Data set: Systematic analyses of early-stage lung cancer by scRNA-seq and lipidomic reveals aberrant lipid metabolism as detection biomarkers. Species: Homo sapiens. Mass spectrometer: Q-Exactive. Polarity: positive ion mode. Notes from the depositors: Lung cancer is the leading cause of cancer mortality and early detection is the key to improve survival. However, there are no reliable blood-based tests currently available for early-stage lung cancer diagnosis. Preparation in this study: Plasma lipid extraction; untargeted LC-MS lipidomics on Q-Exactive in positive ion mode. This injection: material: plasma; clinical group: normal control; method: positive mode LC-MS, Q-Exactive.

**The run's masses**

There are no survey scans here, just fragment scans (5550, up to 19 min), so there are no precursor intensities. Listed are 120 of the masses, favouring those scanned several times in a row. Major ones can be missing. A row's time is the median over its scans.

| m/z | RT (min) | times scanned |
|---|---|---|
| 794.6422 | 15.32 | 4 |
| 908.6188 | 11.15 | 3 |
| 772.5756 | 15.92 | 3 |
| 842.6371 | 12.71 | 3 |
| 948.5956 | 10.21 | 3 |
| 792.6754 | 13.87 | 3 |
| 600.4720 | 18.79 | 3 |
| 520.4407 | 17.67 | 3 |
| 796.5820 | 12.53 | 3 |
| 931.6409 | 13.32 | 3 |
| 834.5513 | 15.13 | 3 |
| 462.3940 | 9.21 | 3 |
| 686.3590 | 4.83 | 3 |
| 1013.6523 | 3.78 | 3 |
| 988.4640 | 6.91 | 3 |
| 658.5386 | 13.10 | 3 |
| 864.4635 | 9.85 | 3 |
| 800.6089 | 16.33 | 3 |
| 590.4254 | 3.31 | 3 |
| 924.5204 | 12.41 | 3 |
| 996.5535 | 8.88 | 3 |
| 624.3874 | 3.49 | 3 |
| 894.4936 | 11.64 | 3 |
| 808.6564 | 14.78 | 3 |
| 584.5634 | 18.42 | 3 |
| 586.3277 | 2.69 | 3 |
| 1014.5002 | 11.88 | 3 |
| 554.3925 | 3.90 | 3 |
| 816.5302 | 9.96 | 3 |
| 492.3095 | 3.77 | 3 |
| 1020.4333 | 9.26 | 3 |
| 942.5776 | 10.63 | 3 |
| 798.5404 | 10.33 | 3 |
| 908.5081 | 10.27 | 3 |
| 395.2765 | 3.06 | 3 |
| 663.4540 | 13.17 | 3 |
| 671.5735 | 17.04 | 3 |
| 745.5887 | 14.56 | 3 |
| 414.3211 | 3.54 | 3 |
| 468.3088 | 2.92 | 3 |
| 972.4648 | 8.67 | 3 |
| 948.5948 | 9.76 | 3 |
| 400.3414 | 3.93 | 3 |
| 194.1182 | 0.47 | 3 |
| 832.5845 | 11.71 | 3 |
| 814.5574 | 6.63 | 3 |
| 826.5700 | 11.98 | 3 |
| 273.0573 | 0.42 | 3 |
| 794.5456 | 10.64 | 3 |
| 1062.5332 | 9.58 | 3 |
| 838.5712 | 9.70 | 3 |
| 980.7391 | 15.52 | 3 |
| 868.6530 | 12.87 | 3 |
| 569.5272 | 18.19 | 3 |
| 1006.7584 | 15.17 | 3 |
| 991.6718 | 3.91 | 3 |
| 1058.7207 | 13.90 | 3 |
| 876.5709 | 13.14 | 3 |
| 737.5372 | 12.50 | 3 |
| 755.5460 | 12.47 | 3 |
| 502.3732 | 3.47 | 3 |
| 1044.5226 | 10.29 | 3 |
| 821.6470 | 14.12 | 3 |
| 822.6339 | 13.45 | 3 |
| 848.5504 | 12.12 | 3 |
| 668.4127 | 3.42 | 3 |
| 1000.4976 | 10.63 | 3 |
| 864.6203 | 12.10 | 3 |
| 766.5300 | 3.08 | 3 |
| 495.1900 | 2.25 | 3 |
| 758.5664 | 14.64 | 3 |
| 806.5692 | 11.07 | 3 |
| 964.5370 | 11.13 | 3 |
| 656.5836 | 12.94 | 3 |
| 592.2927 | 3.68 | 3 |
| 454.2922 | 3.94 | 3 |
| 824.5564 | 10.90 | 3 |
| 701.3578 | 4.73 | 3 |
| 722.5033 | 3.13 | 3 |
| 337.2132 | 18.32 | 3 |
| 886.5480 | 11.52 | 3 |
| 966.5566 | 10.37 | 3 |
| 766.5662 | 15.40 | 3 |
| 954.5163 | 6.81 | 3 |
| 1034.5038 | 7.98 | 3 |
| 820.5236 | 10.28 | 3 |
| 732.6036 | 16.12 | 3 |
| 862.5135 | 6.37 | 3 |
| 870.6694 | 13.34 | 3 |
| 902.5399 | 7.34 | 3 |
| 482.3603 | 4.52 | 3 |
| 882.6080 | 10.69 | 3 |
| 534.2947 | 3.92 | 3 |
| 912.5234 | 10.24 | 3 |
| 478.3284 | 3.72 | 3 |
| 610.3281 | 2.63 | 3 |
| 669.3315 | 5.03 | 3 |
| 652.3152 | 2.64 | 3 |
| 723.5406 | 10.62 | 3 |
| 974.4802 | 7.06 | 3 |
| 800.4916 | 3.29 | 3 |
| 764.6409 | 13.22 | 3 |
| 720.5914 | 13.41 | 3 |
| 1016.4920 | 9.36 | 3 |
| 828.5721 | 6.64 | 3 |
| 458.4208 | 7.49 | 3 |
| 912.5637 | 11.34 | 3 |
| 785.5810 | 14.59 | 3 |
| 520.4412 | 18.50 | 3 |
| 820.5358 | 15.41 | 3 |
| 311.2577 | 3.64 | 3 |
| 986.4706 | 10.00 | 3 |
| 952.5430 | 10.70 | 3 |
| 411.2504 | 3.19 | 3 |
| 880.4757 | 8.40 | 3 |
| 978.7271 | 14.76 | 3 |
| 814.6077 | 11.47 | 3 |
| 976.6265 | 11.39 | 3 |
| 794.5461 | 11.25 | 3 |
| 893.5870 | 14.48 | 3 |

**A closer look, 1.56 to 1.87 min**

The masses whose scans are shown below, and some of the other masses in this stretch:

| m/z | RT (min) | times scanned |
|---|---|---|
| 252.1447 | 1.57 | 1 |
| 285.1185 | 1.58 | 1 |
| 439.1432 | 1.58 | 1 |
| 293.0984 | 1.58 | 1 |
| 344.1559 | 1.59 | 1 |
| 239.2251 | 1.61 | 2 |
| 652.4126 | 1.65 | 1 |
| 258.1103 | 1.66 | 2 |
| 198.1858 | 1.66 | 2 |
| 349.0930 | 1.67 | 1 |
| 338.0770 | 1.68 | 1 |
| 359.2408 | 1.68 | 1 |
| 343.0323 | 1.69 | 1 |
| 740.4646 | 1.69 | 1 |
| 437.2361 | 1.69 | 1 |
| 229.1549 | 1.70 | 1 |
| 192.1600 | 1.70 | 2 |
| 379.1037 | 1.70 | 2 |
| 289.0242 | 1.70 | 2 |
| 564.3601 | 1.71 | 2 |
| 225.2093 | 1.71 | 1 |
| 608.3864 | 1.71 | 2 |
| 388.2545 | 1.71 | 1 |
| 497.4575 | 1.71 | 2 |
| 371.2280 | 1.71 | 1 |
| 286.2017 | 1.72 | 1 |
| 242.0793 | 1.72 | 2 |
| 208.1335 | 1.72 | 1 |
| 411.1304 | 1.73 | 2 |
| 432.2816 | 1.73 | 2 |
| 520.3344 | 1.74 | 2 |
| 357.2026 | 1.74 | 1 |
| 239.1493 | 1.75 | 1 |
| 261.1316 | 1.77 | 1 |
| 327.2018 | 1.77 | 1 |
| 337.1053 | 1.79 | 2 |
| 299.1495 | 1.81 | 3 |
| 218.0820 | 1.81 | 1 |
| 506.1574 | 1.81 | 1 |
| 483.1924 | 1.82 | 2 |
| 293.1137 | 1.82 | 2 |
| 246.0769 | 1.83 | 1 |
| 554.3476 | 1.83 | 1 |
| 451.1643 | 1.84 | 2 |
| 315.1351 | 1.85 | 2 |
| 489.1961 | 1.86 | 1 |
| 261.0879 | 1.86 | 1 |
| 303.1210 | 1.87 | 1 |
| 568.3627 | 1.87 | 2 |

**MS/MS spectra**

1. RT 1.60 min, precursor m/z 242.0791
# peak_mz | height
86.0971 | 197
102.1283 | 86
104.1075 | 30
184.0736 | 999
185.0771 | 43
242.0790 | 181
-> Ion formula probably C7H17NO6P+.
Fragment ions:
  86.0971 = C5H12N+
  102.1283 = C6H16N+
  242.0790 = precursor
Structure candidates for C7H17NO6P [M+H]+, most likely first:
  C[N+](C)(C)CCOP(=O)(O)OCC(=O)O (0.38)
  other (0.62)

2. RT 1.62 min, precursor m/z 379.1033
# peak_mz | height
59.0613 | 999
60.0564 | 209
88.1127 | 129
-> Small ions: 88.1127 C5H14N+, 59.0613 C2H7N2+. Tentative formulas, best first: C19H15N4O5+ 0.16.

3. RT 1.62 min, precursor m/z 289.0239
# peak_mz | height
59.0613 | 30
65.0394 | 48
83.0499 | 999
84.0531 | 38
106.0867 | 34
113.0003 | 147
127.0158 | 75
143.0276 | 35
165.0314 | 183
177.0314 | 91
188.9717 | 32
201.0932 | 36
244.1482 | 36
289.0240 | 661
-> Tentatively COP1(=O)OCC2(CO1)COP(=O)(OC)OC2 or a related isomer (C7H14O8P2, [M+H]+).
Fragment ions:
  65.0394 = C5H5+
  83.0499 = C5H7O+
  113.0003 = CH6O4P+
  127.0158 = C2H8O4P+
  165.0314 = C5H10O4P+
  177.0314 = C6H10O4P+
  289.0240 = precursor
Structure candidates for C7H14O8P2 [M+H]+, most likely first:
  COP1(=O)OCC2(CO1)COP(=O)(OC)OC2 (0.40)
  other (0.60)

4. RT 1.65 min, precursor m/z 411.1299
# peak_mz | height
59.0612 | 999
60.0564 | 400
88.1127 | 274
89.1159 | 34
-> Small ions: 88.1127 C5H14N+, 59.0612 C2H7N2+. Tentative formulas, best first: C20H19N4O6+ 0.20.

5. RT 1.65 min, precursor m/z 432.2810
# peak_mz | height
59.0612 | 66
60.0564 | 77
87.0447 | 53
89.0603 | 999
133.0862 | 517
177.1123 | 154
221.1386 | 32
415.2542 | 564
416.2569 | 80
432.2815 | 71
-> Likely Nonaethylene glycol, OCCOCCOCCOCCOCCOCCOCCOCCOCCO (C18H38O10, [M+NH4]+). Class: Organooxygen compounds.
Fragment ions:
  87.0447 = C4H7O2+
  89.0603 = C4H9O2+ from *CCOCCO
  133.0862 = C6H13O3+ from *CCOCCOCCO
  177.1123 = C8H17O4+ from *CCOCCOCCOCCO
  415.2542 = C18H39O10+
  432.2815 = precursor
Structure candidates for C18H38O10 [M+NH4]+, most likely first:
  Nonaethylene glycol, OCCOCCOCCOCCOCCOCCOCCOCCOCCO (0.87)
  other (0.13)

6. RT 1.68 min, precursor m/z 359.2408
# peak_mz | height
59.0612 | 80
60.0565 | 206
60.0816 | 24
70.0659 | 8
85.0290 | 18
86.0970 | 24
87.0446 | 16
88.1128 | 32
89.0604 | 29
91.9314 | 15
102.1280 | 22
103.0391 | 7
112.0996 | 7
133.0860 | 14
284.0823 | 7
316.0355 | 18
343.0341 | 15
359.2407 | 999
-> Small ions: 102.1280 C6H16N+, 89.0604 C4H9O2+, 88.1128 C5H14N+, 87.0446 C4H7O2+, 86.0970 C5H12N+, 85.0290 C4H5O2+, 60.0816 C3H10N+, 59.0612 C2H7N2+.

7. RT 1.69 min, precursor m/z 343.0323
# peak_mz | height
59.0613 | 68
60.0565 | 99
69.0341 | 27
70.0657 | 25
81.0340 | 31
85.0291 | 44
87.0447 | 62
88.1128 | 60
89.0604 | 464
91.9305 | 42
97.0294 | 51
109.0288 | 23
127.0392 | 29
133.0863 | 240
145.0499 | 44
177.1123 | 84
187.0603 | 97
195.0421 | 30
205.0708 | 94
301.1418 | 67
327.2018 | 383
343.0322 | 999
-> Small ions: 89.0604 C4H9O2+, 88.1128 C5H14N+, 87.0447 C4H7O2+, 85.0291 C4H5O2+, 70.0657 C4H8N+, 59.0613 C2H7N2+.

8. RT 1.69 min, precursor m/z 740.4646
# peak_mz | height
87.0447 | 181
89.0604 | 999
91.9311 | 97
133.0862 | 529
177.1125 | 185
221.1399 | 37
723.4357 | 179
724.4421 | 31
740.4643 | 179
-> Likely HO-PEG16-OH, OCCOCCOCCOCCOCCOCCOCCOCCOCCOCCOCCOCCOCCOCCOCCOCCO (C32H66O17, [M+NH4]+). Class: Organooxygen compounds.
Fragment ions:
  87.0447 = C4H7O2+
  89.0604 = C4H9O2+ from *CCOCCO
  133.0862 = C6H13O3+ from *CCOCCOCCO
  177.1125 = C8H17O4+ from *CCOCCOCCOCCO
  723.4357 = C32H67O17+
  740.4643 = precursor
Structure candidates for C32H66O17 [M+NH4]+, most likely first:
  HO-PEG16-OH, OCCOCCOCCOCCOCCOCCOCCOCCOCCOCCOCCOCCOCCOCCOCCOCCO (0.82)
  other (0.18)

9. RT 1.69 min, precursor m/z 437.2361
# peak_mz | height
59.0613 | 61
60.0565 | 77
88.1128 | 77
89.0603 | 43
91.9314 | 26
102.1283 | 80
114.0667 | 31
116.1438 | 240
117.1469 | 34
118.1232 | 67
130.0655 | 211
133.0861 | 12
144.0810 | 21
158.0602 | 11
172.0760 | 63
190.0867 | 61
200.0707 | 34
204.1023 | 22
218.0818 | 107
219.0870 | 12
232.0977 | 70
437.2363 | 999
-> Elutes with scan 5, and together they fit one molecule, C18H38O10, as [M+NH4]+ there and [M+Na]+ here. So this ion is probably C18H38NaO10+.

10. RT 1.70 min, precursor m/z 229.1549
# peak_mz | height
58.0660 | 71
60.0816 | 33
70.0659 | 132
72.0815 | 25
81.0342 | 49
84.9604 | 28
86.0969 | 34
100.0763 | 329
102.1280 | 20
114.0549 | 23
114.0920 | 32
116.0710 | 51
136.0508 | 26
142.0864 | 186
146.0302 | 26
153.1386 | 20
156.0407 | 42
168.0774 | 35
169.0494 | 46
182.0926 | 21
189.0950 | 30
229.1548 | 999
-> Ion formula probably C11H21N2O3+.
Fragment ions:
  58.0660 = C3H8N+
  60.0816 = C3H10N+
  70.0659 = C4H8N+
  72.0815 = C4H10N+
  81.0342 = C5H5O+
  86.0969 = C5H12N+
  100.0763 = C5H10NO+
  102.1280 = C6H16N+
  114.0549 = C5H8NO2+
  114.0920 = C6H12NO+
  116.0710 = C5H10NO2+
  142.0864 = C7H12NO2+
  153.1386 = C9H17N2+
  229.1548 = precursor

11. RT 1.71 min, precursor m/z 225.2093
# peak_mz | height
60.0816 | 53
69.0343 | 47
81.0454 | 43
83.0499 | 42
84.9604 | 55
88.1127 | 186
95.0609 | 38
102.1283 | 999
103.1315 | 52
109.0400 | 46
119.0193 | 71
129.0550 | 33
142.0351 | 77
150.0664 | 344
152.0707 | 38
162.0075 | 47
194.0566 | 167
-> Small ions: 102.1283 C6H16N+, 88.1127 C5H14N+, 60.0816 C3H10N+.

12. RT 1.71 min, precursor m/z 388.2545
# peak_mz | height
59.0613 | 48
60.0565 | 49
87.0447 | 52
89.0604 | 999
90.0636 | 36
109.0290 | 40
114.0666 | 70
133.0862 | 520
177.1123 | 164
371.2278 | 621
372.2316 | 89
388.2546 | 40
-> Likely Octaethylene glycol, OCCOCCOCCOCCOCCOCCOCCOCCO (C16H34O9, [M+NH4]+). Class: Organooxygen compounds.
Fragment ions:
  87.0447 = C4H7O2+
  89.0604 = C4H9O2+ from *CCOCCO
  109.0290 = C6H5O2+
  133.0862 = C6H13O3+ from *CCOCCOCCO
  177.1123 = C8H17O4+ from *CCOCCOCCOCCO
  371.2278 = C16H35O9+
  388.2546 = precursor
Structure candidates for C16H34O9 [M+NH4]+, most likely first:
  Octaethylene glycol, OCCOCCOCCOCCOCCOCCOCCOCCO (0.90)
  other (0.10)

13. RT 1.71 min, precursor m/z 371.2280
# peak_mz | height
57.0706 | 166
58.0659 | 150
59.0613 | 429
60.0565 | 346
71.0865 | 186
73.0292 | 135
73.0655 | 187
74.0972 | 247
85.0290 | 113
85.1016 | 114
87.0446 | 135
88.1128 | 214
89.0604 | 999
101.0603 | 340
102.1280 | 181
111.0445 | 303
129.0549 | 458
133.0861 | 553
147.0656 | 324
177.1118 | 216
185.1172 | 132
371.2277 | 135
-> Comes out with scan 12, and together they fit one molecule, C16H34O9, as [M+NH4]+ there and [M+H]+ here. Likely Octaethylene glycol, OCCOCCOCCOCCOCCOCCOCCOCCO (C16H34O9, [M+H]+). This scan alone may not settle the call.
Fragment ions:
  57.0706 = C4H9+
  71.0865 = C5H11+
  73.0292 = C3H5O2+
  73.0655 = C4H9O+
  85.0290 = C4H5O2+
  85.1016 = C6H13+
  87.0446 = C4H7O2+
  89.0604 = C4H9O2+ from *CCOCCO
  101.0603 = C5H9O2+
  111.0445 = C6H7O2+
  129.0549 = C6H9O3+
  133.0861 = C6H13O3+ from *CCOCCOCCO
  147.0656 = C6H11O4+
  177.1118 = C8H17O4+ from *CCOCCOCCOCCO
  185.1172 = C10H17O3+
  371.2277 = precursor
Structure candidates for C16H34O9 [M+H]+, most likely first:
  Octaethylene glycol, OCCOCCOCCOCCOCCOCCOCCOCCO (0.73)
  other (0.27)

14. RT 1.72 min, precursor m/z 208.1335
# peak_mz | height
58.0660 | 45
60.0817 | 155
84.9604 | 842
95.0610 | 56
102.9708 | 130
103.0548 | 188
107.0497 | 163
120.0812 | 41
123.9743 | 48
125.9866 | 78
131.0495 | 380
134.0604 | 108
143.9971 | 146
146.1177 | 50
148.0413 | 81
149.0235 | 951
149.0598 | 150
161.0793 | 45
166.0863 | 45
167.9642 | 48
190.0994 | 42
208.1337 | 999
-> Ion formula C12H18NO2+; adduct and structure open. This scan alone may not settle the call.

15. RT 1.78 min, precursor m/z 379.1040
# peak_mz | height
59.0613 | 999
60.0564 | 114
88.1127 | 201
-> Small ions: 88.1127 C5H14N+, 59.0613 C2H7N2+. Tentative formulas, best first: C19H15N4O5+ 0.16.

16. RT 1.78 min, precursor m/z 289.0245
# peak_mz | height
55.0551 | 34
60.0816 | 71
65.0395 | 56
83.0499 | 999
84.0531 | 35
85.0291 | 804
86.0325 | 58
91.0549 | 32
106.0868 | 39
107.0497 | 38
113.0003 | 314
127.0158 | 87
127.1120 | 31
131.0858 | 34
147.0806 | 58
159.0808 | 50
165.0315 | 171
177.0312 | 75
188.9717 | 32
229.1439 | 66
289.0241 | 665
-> C7H15O8P2+; most likely C7H14O8P2 as [M+H]+. No structure assigned. This scan alone may not settle the call.
Fragment ions:
  65.0395 = C5H5+
  83.0499 = C5H7O+
  85.0291 = C4H5O2+
  113.0003 = CH6O4P+
  127.0158 = C2H8O4P+
  165.0315 = C5H10O4P+
  177.0312 = C6H10O4P+
  289.0241 = precursor
Structure candidates for C7H14O8P2 [M+H]+, most likely first:
  COP1(=O)OCC2(CO1)COP(=O)(OC)OC2 (0.29)
  other (0.71)

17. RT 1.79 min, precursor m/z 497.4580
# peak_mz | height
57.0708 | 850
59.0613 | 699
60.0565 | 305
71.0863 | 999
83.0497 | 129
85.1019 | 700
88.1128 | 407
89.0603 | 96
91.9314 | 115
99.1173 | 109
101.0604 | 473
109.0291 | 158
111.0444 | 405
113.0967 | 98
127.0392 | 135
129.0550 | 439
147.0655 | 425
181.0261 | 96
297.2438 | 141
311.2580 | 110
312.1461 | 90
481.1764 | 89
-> Ion formula C31H61O4+; adduct and structure open. Class: Fatty Acyls. This scan alone may not settle the call.
Fragment ions:
  57.0708 = C4H9+
  71.0863 = C5H11+
  83.0497 = C5H7O+
  85.1019 = C6H13+
  99.1173 = C7H15+
  101.0604 = C5H9O2+
  109.0291 = C6H5O2+
  111.0444 = C6H7O2+
  113.0967 = C7H13O+
  127.0392 = C6H7O3+
  129.0550 = C6H9O3+
  147.0655 = C6H11O4+
  297.2438 = C18H33O3+
  311.2580 = C19H35O3+

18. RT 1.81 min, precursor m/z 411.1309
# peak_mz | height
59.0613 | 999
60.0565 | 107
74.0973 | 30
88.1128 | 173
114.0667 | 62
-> Small ions: 88.1128 C5H14N+, 59.0613 C2H7N2+. Tentative formulas, best first: C20H19N4O6+ 0.08.

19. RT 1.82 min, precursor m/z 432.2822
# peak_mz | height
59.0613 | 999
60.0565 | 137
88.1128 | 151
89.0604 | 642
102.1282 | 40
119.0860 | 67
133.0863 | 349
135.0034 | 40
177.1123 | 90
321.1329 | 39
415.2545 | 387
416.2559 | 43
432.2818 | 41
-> Small ions: 119.0860 C9H11+, 89.0604 C4H9O2+, 88.1128 C5H14N+, 59.0613 C2H7N2+. Tentative formulas, best first: C19H38N5O6+ 0.50.

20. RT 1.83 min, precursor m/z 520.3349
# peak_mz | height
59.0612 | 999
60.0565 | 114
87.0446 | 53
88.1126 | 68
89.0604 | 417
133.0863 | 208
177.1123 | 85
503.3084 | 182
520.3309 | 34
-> Ion formula probably C22H50NO12+. Much of the strong signal is not assigned to this ion.

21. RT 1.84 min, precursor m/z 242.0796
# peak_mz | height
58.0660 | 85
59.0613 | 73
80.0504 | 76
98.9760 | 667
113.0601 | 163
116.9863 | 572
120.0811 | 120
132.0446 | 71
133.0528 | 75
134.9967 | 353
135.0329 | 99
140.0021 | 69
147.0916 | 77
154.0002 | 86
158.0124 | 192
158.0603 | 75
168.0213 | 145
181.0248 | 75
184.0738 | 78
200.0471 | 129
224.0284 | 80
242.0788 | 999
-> Ion formula probably C7H17NO6P+. This scan alone may not settle the call. Much of the strong signal is not assigned to this ion.

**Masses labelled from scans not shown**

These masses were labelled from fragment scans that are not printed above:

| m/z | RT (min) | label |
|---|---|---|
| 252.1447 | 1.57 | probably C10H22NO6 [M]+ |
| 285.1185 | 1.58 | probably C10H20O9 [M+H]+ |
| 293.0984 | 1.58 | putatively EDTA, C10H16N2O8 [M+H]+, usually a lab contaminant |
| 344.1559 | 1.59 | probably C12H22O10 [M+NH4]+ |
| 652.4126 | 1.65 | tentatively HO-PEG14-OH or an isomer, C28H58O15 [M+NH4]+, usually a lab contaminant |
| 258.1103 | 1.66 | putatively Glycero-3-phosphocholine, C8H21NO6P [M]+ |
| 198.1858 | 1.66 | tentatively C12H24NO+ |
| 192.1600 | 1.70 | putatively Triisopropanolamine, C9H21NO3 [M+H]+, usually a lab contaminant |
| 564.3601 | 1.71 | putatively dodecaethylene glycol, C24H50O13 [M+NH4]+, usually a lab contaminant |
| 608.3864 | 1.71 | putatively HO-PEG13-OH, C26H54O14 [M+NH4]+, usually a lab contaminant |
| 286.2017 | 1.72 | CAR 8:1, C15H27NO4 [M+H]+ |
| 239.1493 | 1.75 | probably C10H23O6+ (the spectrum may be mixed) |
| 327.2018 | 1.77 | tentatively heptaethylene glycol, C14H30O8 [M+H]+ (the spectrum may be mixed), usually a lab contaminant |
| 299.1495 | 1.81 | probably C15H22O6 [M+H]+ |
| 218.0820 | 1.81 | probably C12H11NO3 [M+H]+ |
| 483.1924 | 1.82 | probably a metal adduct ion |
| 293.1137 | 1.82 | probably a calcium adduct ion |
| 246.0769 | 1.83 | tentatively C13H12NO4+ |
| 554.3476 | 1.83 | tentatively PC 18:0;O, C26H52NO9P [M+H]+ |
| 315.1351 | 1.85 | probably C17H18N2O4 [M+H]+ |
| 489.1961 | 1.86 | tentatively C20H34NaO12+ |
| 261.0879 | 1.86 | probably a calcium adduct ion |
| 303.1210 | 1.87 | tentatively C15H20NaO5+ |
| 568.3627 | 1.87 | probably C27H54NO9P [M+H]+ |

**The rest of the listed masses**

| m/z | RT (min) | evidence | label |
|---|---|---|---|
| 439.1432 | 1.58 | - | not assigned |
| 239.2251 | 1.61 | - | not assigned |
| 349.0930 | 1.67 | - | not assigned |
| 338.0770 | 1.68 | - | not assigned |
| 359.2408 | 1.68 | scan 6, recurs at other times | not assigned (perhaps background, or a peak's tail) |
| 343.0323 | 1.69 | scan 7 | not assigned |
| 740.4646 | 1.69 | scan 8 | likely HO-PEG16-OH, C32H66O17 [M+NH4]+, usually a lab contaminant |
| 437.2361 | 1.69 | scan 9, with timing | probably [M+Na]+ of the molecule that gives 432.2816 (likely Nonaethylene glycol), usually a lab contaminant |
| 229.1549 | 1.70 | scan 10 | tentatively C11H21N2O3+ |
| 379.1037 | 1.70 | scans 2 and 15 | not assigned |
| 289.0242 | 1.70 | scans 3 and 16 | tentatively COP1(=O)OCC2(CO1)COP(=O)(OC)OC2 or an isomer, C7H14O8P2 [M+H]+, usually a lab contaminant |
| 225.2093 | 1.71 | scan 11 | not assigned |
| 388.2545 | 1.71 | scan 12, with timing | probably [M+NH4]+ of the molecule that gives 371.2280 (likely Octaethylene glycol), usually a lab contaminant |
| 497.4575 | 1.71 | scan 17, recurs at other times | probably C31H61O4+ (perhaps background, or a peak's tail) |
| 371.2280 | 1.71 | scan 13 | likely Octaethylene glycol, C16H34O9 [M+H]+, usually a lab contaminant |
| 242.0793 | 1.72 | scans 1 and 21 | tentatively C7H17NO6P+ |
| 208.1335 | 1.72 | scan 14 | probably C12H18NO2+ |
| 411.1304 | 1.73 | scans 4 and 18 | not assigned |
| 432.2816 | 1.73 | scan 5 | likely Nonaethylene glycol, C18H38O10 [M+NH4]+, usually a lab contaminant |
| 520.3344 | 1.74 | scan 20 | tentatively C22H50NO12+ (the spectrum may be mixed) |
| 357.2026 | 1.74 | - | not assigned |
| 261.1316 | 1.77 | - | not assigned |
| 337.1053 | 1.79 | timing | probably [M+K]+ of the molecule that gives 299.1495 (C15H22O6) |
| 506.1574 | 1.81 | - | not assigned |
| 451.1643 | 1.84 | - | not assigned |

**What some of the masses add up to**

- At 1.71 min, 2 masses probably come from one molecule, likely Octaethylene glycol (C16H34O9), usually a lab contaminant: 371.2280 [M+H]+ and 388.2545 [M+NH4]+.
- At 1.73 min, 2 masses probably come from one molecule, likely Nonaethylene glycol (C18H38O10), usually a lab contaminant: 432.2816 [M+NH4]+ and 437.2361 [M+Na]+.
- At 1.81 min, 2 masses probably come from one molecule, C15H22O6: 299.1495 [M+H]+ and 337.1053 [M+K]+.